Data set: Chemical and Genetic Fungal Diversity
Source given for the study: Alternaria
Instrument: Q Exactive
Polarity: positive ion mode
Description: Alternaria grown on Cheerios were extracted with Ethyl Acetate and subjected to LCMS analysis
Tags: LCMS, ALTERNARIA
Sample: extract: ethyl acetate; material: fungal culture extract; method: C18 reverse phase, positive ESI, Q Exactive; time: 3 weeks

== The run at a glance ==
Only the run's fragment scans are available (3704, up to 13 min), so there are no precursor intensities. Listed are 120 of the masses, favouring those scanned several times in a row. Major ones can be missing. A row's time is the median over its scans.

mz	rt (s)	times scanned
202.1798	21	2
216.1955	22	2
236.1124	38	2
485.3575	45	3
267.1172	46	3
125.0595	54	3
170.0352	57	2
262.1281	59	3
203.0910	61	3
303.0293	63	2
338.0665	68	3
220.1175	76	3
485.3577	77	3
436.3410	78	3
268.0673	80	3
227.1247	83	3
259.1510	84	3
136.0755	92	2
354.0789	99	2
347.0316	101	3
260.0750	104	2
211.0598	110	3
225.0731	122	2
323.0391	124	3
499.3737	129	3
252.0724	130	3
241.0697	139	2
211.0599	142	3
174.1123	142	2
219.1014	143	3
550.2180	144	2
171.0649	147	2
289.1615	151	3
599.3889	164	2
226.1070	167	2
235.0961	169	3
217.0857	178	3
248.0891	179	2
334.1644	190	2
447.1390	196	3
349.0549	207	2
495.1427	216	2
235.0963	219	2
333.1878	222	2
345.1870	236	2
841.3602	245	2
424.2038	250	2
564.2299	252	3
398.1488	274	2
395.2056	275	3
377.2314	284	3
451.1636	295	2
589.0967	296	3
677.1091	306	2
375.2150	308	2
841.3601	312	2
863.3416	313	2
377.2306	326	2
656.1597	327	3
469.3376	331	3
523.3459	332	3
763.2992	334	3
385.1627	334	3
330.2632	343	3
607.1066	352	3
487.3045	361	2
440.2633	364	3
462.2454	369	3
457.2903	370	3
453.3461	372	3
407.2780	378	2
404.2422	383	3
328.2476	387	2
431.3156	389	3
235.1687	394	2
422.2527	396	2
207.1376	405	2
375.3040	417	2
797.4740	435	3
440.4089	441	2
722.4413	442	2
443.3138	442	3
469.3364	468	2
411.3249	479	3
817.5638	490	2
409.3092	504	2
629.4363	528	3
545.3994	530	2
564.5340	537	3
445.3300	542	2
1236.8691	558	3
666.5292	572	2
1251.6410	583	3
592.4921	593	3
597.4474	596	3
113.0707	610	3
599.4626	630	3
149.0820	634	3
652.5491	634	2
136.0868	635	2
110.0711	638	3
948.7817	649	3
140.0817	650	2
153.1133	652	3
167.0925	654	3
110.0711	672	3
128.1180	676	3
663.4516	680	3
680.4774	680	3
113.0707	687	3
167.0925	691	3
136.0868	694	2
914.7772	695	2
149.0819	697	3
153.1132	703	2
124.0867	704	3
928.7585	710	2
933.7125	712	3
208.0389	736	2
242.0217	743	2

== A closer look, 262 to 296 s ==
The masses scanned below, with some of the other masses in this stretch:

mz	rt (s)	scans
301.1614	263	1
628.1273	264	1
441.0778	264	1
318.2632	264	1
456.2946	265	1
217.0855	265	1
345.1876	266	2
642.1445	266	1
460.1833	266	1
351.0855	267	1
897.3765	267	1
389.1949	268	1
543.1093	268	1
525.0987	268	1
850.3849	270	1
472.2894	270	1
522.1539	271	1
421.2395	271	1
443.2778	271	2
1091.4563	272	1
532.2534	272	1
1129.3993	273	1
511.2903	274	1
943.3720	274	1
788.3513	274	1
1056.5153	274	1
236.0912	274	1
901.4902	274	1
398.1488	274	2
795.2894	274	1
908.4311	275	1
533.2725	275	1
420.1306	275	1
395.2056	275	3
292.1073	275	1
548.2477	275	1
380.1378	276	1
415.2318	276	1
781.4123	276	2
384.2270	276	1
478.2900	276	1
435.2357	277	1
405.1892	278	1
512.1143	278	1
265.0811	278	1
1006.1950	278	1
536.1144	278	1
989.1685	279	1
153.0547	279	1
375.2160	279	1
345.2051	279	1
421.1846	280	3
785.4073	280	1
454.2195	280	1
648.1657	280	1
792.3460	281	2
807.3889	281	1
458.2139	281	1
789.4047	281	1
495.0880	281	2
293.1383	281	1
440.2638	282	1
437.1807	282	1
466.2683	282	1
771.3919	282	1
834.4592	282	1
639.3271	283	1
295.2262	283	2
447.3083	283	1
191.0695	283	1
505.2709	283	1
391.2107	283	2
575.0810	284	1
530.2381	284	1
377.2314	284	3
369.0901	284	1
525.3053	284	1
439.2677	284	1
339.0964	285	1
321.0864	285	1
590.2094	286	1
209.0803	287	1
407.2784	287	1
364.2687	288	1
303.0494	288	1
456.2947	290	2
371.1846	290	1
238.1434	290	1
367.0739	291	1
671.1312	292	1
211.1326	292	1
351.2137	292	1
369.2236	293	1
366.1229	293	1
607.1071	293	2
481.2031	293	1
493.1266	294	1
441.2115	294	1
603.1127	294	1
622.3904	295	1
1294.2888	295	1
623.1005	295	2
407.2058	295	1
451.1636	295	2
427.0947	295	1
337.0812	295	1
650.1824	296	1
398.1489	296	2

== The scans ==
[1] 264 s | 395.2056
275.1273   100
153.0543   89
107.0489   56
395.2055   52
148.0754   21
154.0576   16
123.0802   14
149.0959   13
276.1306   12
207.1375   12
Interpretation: Ion C21H31O7+, likely [M+H]+ of C21H30O7; structure open.
Chance of each structure for C21H30O7 [M+H]+: Emerone C, Cc1oc(=O)c2c(c1C)OC1(C)C(C2)C(C)C(C)(O)OC1C(O)C(=O)C(C)C, p=38%; something else, p=62%

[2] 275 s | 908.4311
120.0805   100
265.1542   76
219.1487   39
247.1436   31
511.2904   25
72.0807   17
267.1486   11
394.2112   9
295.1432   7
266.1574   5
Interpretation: Fragments with one fitting formula: 120.0805 C8H10N+, 72.0807 C4H10N+. Often a marker: 120.0805 (phenylalanine immonium); isomers are possible. No confident formula. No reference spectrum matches.

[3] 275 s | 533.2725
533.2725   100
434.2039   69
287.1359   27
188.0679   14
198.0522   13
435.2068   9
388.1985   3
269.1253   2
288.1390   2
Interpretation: Ion C28H38N4NaO5+, likely [M+Na]+ of C28H38N4O5; structure open.
Chance of each structure for C28H38N4O5 [M+Na]+: CC(C)C(N)C(=O)NC(Cc1ccccc1)C(=O)NC(Cc1ccccc1)C(=O)NC(C(=O)O)C(C)C (in silico), p=20%; something else, p=80%

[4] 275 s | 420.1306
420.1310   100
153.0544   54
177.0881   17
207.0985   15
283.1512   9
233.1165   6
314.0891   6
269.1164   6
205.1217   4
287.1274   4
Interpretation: [M+Na]+ of C24H19N3O3; best candidate, uncertain: benzomalvin E, CN1C(=O)c2ccccc2-n2c(nc3ccccc3c2=O)C1C(O)c1ccccc1. This ion alone may not settle the call.

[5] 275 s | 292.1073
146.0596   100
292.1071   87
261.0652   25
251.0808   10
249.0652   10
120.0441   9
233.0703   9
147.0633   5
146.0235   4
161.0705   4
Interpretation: Ion formula C17H14N3O2+; adduct and structure open.

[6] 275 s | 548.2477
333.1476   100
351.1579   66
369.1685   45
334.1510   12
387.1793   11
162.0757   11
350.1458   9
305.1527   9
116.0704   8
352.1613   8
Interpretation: Ion formula C28H38NO10+; adduct and structure open.

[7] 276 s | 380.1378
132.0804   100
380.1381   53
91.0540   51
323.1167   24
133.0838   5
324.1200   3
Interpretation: Likely Benzomalvin B, CN1C(=O)c2ccccc2-n2c(nc3ccccc3c2=O)C1=Cc1ccccc1 (C24H17N3O2, [M+H]+).
Chance of each structure for C24H17N3O2 [M+H]+: Benzomalvin B, CN1C(=O)c2ccccc2-n2c(nc3ccccc3c2=O)C1=Cc1ccccc1, p=73%; something else, p=27%

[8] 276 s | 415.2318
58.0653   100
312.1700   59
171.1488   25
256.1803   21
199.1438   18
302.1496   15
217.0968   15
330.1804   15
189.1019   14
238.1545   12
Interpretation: C22H30N4O4, seen as [M+H]+. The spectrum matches Tentoxin, CC(C)CC1NC(=O)C(C)N(C)C(=O)CNC(=O)C(=Cc2ccccc2)N(C)C1=O (MSI level 2). Isomers are not excluded.

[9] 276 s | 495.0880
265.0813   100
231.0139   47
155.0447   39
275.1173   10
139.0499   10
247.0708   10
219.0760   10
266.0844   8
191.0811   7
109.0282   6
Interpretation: Reads as calcium adduct ion (CaC17H24N2O11Na+).

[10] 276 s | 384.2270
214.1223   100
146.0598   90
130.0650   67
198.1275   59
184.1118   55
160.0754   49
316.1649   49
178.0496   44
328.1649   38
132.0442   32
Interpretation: Formula only (level 4): C22H29N3O3, [M+H]+.

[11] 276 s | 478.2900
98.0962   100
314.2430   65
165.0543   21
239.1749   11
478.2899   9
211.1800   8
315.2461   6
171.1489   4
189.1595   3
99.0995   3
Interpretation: Ion C25H40N3O6+, likely [M+H]+ of C25H39N3O6; structure open.

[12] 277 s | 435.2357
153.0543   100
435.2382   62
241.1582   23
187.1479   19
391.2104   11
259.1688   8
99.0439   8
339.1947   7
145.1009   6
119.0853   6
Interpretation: Fragments with one fitting formula: 153.0543 C8H9O3+, 145.1009 C11H13+, 119.0853 C9H11+, 99.0439 C5H7O2+. Candidate ion formulas, none certain: C24H35O7+, score 0.37. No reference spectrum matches.

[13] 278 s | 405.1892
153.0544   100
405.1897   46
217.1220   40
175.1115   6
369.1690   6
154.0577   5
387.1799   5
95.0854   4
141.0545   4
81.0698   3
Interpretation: Ion C22H29O7+, likely [M+H]+ of C22H28O7; structure open.

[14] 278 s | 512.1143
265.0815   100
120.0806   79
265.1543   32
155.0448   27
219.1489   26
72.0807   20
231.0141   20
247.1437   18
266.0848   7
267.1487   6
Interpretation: Tentative composition C21H26N3O8S2+.

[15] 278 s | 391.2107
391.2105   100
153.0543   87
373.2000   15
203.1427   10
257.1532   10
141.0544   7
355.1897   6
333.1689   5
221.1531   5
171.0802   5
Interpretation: Ion formula C22H31O6+; adduct and structure open.

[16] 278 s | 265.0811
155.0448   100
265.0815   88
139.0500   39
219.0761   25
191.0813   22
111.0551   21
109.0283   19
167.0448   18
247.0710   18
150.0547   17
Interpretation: Level 4: C12H13N2O5+.

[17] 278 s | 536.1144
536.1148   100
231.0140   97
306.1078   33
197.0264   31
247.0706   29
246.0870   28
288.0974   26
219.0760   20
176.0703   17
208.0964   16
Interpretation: Candidate ion formulas, none certain: C23H26N3O8S2+, score 0.28. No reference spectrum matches.

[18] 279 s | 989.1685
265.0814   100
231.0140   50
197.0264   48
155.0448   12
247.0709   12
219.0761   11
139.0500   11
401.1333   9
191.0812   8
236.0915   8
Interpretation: Fragments with one fitting formula: 155.0448 C6H7N2O3+, 139.0500 C6H7N2O2+. No confident formula. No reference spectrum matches.

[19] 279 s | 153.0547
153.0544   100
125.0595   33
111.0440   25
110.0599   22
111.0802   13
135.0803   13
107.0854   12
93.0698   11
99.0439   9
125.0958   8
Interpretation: Ion formula C8H9O3+; adduct and structure open.

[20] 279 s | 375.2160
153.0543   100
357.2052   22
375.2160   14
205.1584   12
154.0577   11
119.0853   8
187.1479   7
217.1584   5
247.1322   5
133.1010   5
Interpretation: Ion formula C22H31O5+; adduct and structure open.

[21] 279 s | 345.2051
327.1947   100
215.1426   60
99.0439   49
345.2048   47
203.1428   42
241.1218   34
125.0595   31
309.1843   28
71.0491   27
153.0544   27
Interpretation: Ion formula C21H29O4+; adduct and structure open.

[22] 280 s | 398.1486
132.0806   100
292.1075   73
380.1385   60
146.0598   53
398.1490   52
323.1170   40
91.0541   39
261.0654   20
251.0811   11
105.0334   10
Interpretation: Comes out with scan 4, and together they fit one molecule, C24H19N3O3, as [M+Na]+ there and [M+H]+ here. Mass differences fit H2O to 380.1385, C2H5NO2 to 323.1170. Likely benzomalvin E, CN1C(=O)c2ccccc2-n2c(nc3ccccc3c2=O)C1C(O)c1ccccc1 (C24H19N3O3, [M+H]+).
Chance of each structure for C24H19N3O3 [M+H]+: benzomalvin E, CN1C(=O)c2ccccc2-n2c(nc3ccccc3c2=O)C1C(O)c1ccccc1, p=72%; something else, p=28%

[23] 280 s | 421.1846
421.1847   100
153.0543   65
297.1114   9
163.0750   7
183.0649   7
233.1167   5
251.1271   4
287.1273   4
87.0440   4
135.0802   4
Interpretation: Ion C22H29O8+, likely [M+H]+ of C22H28O8; structure open.
Chance of each structure for C22H28O8 [M+H]+: Emerone A, Cc1oc(=O)c2c(c1C)OC1(C)C(O)C(=O)C3(O)C(C)(C)C(=O)CC3(O)C(C)C1C2, p=21%; Aspertetranone C, Cc1oc(=O)c2c(c1C)OC1(C)C(C2)C(C)C2(O)CC(=O)C(C)(C)C(=O)C2(O)C1O, p=13%; something else, p=66%

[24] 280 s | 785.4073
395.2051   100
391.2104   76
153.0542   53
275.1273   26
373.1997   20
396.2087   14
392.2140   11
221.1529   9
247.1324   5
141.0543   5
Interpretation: Fragments with one fitting formula: 153.0542 C8H9O3+, 141.0543 C7H9O3+. No confident formula. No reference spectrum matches.

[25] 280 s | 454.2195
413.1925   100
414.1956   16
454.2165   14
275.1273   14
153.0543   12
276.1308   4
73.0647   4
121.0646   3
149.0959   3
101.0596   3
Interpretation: Ion C24H33NNaO6+, likely [M+Na]+ of C24H33NO6; structure open. A better scan would help confirm this.

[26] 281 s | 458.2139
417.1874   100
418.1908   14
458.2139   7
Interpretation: Tentative composition C23H33NNaO7+. This ion alone may not settle the call.

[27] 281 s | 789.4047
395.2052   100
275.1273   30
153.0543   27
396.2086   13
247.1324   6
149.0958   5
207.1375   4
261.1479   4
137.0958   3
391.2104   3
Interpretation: Tentative composition C42H61O14+. This ion alone may not settle the call.

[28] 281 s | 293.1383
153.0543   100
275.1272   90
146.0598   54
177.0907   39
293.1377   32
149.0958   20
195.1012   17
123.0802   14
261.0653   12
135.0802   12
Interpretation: Mass differences fit H2O to 275.1272. Ion C16H21O5+, likely [M+H]+ of C16H20O5; structure open.

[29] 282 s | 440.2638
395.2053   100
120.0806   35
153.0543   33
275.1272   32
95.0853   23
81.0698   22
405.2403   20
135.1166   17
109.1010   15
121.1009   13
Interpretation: Mass differences fit C2H7N to 395.2053. Fragments with one fitting formula: 153.0543 C8H9O3+, 135.1166 C10H15+, 120.0806 C8H10N+, 95.0853 C7H11+, 81.0698 C6H9+. Often a marker: 120.0806 (phenylalanine immonium); isomers are possible. Candidate ion formulas, none certain: C23H38NO7+, score 0.77. If right, neutral C23H37NO7, [M+H]+. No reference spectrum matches.

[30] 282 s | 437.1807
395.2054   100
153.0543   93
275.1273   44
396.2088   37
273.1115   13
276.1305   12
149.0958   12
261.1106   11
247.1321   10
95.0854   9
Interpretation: Mass differences fit C6H10O5 to 275.1273. Fragments with one fitting formula: 153.0543 C8H9O3+, 149.0958 C10H13O+, 95.0854 C7H11+. No confident formula. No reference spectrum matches.

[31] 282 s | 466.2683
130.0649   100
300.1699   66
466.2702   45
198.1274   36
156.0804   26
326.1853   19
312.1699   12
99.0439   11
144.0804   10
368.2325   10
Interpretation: Ion C27H36N3O4+, likely [M+H]+ of C27H35N3O4; structure open.

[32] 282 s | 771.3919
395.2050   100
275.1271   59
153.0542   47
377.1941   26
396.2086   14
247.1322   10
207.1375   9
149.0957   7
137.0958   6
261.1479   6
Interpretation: Fragments with one fitting formula: 153.0542 C8H9O3+, 149.0957 C10H13O+, 137.0958 C9H13O+. No confident formula. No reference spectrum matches.

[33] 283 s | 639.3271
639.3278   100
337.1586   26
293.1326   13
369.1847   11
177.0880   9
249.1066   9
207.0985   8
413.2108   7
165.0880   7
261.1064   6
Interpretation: No confident formula. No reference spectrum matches.

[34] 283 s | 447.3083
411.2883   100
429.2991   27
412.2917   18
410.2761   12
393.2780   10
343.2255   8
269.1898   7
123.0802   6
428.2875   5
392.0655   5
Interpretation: Ion formula C27H43O5+; adduct and structure open.

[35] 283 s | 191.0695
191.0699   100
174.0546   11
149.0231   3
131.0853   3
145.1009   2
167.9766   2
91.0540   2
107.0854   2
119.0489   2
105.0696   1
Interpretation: Mass differences fit C3H6 to 149.0231, C3H2O3 to 105.0696. Ion formula C11H11O3+; adduct and structure open. A better scan would help confirm this.

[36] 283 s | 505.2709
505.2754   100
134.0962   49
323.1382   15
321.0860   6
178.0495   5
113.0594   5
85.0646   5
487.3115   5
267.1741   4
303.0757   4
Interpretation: Fragments with one fitting formula: 134.0962 C9H12N+, 113.0594 C6H9O2+, 85.0646 C5H9O+. No confident formula. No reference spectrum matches.

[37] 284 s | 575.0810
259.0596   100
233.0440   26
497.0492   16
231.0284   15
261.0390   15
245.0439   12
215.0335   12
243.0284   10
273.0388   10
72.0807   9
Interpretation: Ion C29H19O13+, likely [M+H]+ of C29H18O13; structure open.

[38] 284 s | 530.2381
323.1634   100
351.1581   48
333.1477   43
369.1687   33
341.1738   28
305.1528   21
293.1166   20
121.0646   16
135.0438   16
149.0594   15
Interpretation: Tentative composition C29H32N5O5+. This ion alone may not settle the call.

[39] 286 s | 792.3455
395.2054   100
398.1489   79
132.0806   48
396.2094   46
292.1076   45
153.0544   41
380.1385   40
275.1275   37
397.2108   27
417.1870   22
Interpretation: Fragments with one fitting formula: 153.0544 C8H9O3+, 132.0806 C9H10N+. No confident formula. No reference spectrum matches.

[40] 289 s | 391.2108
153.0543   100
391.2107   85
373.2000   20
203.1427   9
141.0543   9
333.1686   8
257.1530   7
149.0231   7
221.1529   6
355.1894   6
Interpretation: Ion formula C22H31O6+; adduct and structure open.

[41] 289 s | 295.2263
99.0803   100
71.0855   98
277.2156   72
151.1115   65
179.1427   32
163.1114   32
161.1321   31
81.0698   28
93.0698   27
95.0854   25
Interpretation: Ion formula C18H31O3+; adduct and structure open.

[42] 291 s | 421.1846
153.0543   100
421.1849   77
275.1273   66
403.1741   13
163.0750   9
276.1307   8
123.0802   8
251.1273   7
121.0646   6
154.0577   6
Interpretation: Ion C22H29O8+, likely [M+H]+ of C22H28O8; structure open.
Chance of each structure for C22H28O8 [M+H]+: Emerone A, Cc1oc(=O)c2c(c1C)OC1(C)C(O)C(=O)C3(O)C(C)(C)C(=O)CC3(O)C(C)C1C2, p=13%; Aspertetranone C, Cc1oc(=O)c2c(c1C)OC1(C)C(C2)C(C)C2(O)CC(=O)C(C)(C)C(=O)C2(O)C1O, p=9%; something else, p=78%

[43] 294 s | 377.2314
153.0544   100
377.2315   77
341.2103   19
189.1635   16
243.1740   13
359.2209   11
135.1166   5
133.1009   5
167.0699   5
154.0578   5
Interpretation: Ion formula C22H33O5+; adduct and structure open.

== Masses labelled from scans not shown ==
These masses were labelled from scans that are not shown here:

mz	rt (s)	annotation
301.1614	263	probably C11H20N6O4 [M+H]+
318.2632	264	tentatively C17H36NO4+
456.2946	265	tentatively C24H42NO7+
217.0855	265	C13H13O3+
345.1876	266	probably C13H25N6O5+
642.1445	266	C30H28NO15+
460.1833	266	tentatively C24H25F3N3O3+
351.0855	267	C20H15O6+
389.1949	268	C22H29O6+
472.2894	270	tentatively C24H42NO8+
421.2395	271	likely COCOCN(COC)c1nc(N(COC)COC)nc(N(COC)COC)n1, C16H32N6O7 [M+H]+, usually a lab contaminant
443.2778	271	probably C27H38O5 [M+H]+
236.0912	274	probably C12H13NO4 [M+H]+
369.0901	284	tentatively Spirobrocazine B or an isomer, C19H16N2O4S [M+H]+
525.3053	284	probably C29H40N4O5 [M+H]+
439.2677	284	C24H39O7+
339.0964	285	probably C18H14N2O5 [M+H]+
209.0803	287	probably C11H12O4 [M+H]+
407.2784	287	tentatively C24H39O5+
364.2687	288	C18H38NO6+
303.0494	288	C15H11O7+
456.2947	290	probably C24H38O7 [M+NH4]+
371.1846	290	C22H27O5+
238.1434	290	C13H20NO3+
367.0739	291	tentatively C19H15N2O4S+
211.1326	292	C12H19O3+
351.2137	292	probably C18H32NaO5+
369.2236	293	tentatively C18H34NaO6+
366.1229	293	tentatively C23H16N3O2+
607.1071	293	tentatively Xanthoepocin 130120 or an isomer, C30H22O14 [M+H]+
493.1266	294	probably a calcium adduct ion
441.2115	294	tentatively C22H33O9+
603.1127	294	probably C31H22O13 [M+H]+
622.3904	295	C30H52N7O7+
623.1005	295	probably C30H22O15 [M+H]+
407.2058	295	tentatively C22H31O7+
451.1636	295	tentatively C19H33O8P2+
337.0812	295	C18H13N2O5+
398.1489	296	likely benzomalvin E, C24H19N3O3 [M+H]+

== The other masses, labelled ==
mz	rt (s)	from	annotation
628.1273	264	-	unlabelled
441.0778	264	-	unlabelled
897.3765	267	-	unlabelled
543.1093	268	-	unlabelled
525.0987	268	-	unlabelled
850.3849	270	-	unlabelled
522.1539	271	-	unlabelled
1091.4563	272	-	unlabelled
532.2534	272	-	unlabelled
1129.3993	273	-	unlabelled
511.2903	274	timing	probably [M+H]+ of the molecule that gives 533.2725 (C28H38N4O5)
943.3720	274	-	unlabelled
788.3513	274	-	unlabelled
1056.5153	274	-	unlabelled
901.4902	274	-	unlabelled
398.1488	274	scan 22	likely benzomalvin E, C24H19N3O3 [M+H]+
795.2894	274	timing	probably [2M+H]+ of the molecule that gives 398.1488 (likely benzomalvin E)
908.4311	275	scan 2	unlabelled
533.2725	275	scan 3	probably C28H38N4O5 [M+Na]+
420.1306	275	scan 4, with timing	probably [M+Na]+ of the molecule that gives 398.1488 (likely benzomalvin E)
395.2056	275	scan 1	probably C21H30O7 [M+H]+
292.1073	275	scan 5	C17H14N3O2+
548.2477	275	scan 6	C28H38NO10+
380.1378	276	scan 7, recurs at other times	likely Benzomalvin B, C24H17N3O2 [M+H]+ (perhaps background, or a peak's tail)
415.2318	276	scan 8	putatively Tentoxin or an isomer, C22H30N4O4 [M+H]+
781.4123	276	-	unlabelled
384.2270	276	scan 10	probably C22H29N3O3 [M+H]+
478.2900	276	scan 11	probably C25H39N3O6 [M+H]+
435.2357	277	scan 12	unlabelled
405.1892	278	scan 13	probably C22H28O7 [M+H]+
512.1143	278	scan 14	tentatively C21H26N3O8S2+
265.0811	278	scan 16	C12H13N2O5+
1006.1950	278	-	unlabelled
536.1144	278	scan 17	unlabelled
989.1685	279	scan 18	unlabelled
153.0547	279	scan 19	C8H9O3+
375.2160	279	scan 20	C22H31O5+
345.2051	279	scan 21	C21H29O4+
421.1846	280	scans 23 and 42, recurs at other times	probably C22H28O8 [M+H]+ (perhaps background, or a peak's tail)
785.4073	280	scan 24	unlabelled
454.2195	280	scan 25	probably C24H33NO6 [M+Na]+
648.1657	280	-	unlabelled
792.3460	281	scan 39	unlabelled
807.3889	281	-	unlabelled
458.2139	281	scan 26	tentatively C23H33NNaO7+
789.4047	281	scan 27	tentatively C42H61O14+
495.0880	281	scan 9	probably a calcium adduct ion
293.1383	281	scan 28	probably C16H20O5 [M+H]+
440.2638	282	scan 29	unlabelled
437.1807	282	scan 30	unlabelled
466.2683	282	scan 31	probably C27H35N3O4 [M+H]+
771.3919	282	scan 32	unlabelled
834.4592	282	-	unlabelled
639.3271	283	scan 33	unlabelled
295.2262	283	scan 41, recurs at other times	C18H31O3+ (perhaps background, or a peak's tail)
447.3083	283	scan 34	C27H43O5+
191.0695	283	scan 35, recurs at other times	probably C11H11O3+ (perhaps background, or a peak's tail)
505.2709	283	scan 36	unlabelled
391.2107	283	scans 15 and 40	C22H31O6+
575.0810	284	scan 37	probably C29H18O13 [M+H]+
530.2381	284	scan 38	tentatively C29H32N5O5+
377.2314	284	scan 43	C22H33O5+
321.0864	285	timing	probably [M+H-H2O]+ of the molecule that gives 339.0964 (C18H14N2O5)
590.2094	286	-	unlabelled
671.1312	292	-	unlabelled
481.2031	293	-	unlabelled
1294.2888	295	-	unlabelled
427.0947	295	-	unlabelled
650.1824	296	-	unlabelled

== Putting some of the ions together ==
- At 274 s, 3 masses probably come from one molecule, likely benzomalvin E (C24H19N3O3): 398.1488 [M+H]+, 420.1306 [M+Na]+ and 795.2894 [2M+H]+.
- At 275 s, 2 masses probably come from one molecule, C28H38N4O5: 533.2725 [M+Na]+ and 511.2903 [M+H]+.
- At 285 s, 2 masses probably come from one molecule, C18H14N2O5: 339.0964 [M+H]+ and 321.0864 [M+H-H2O]+.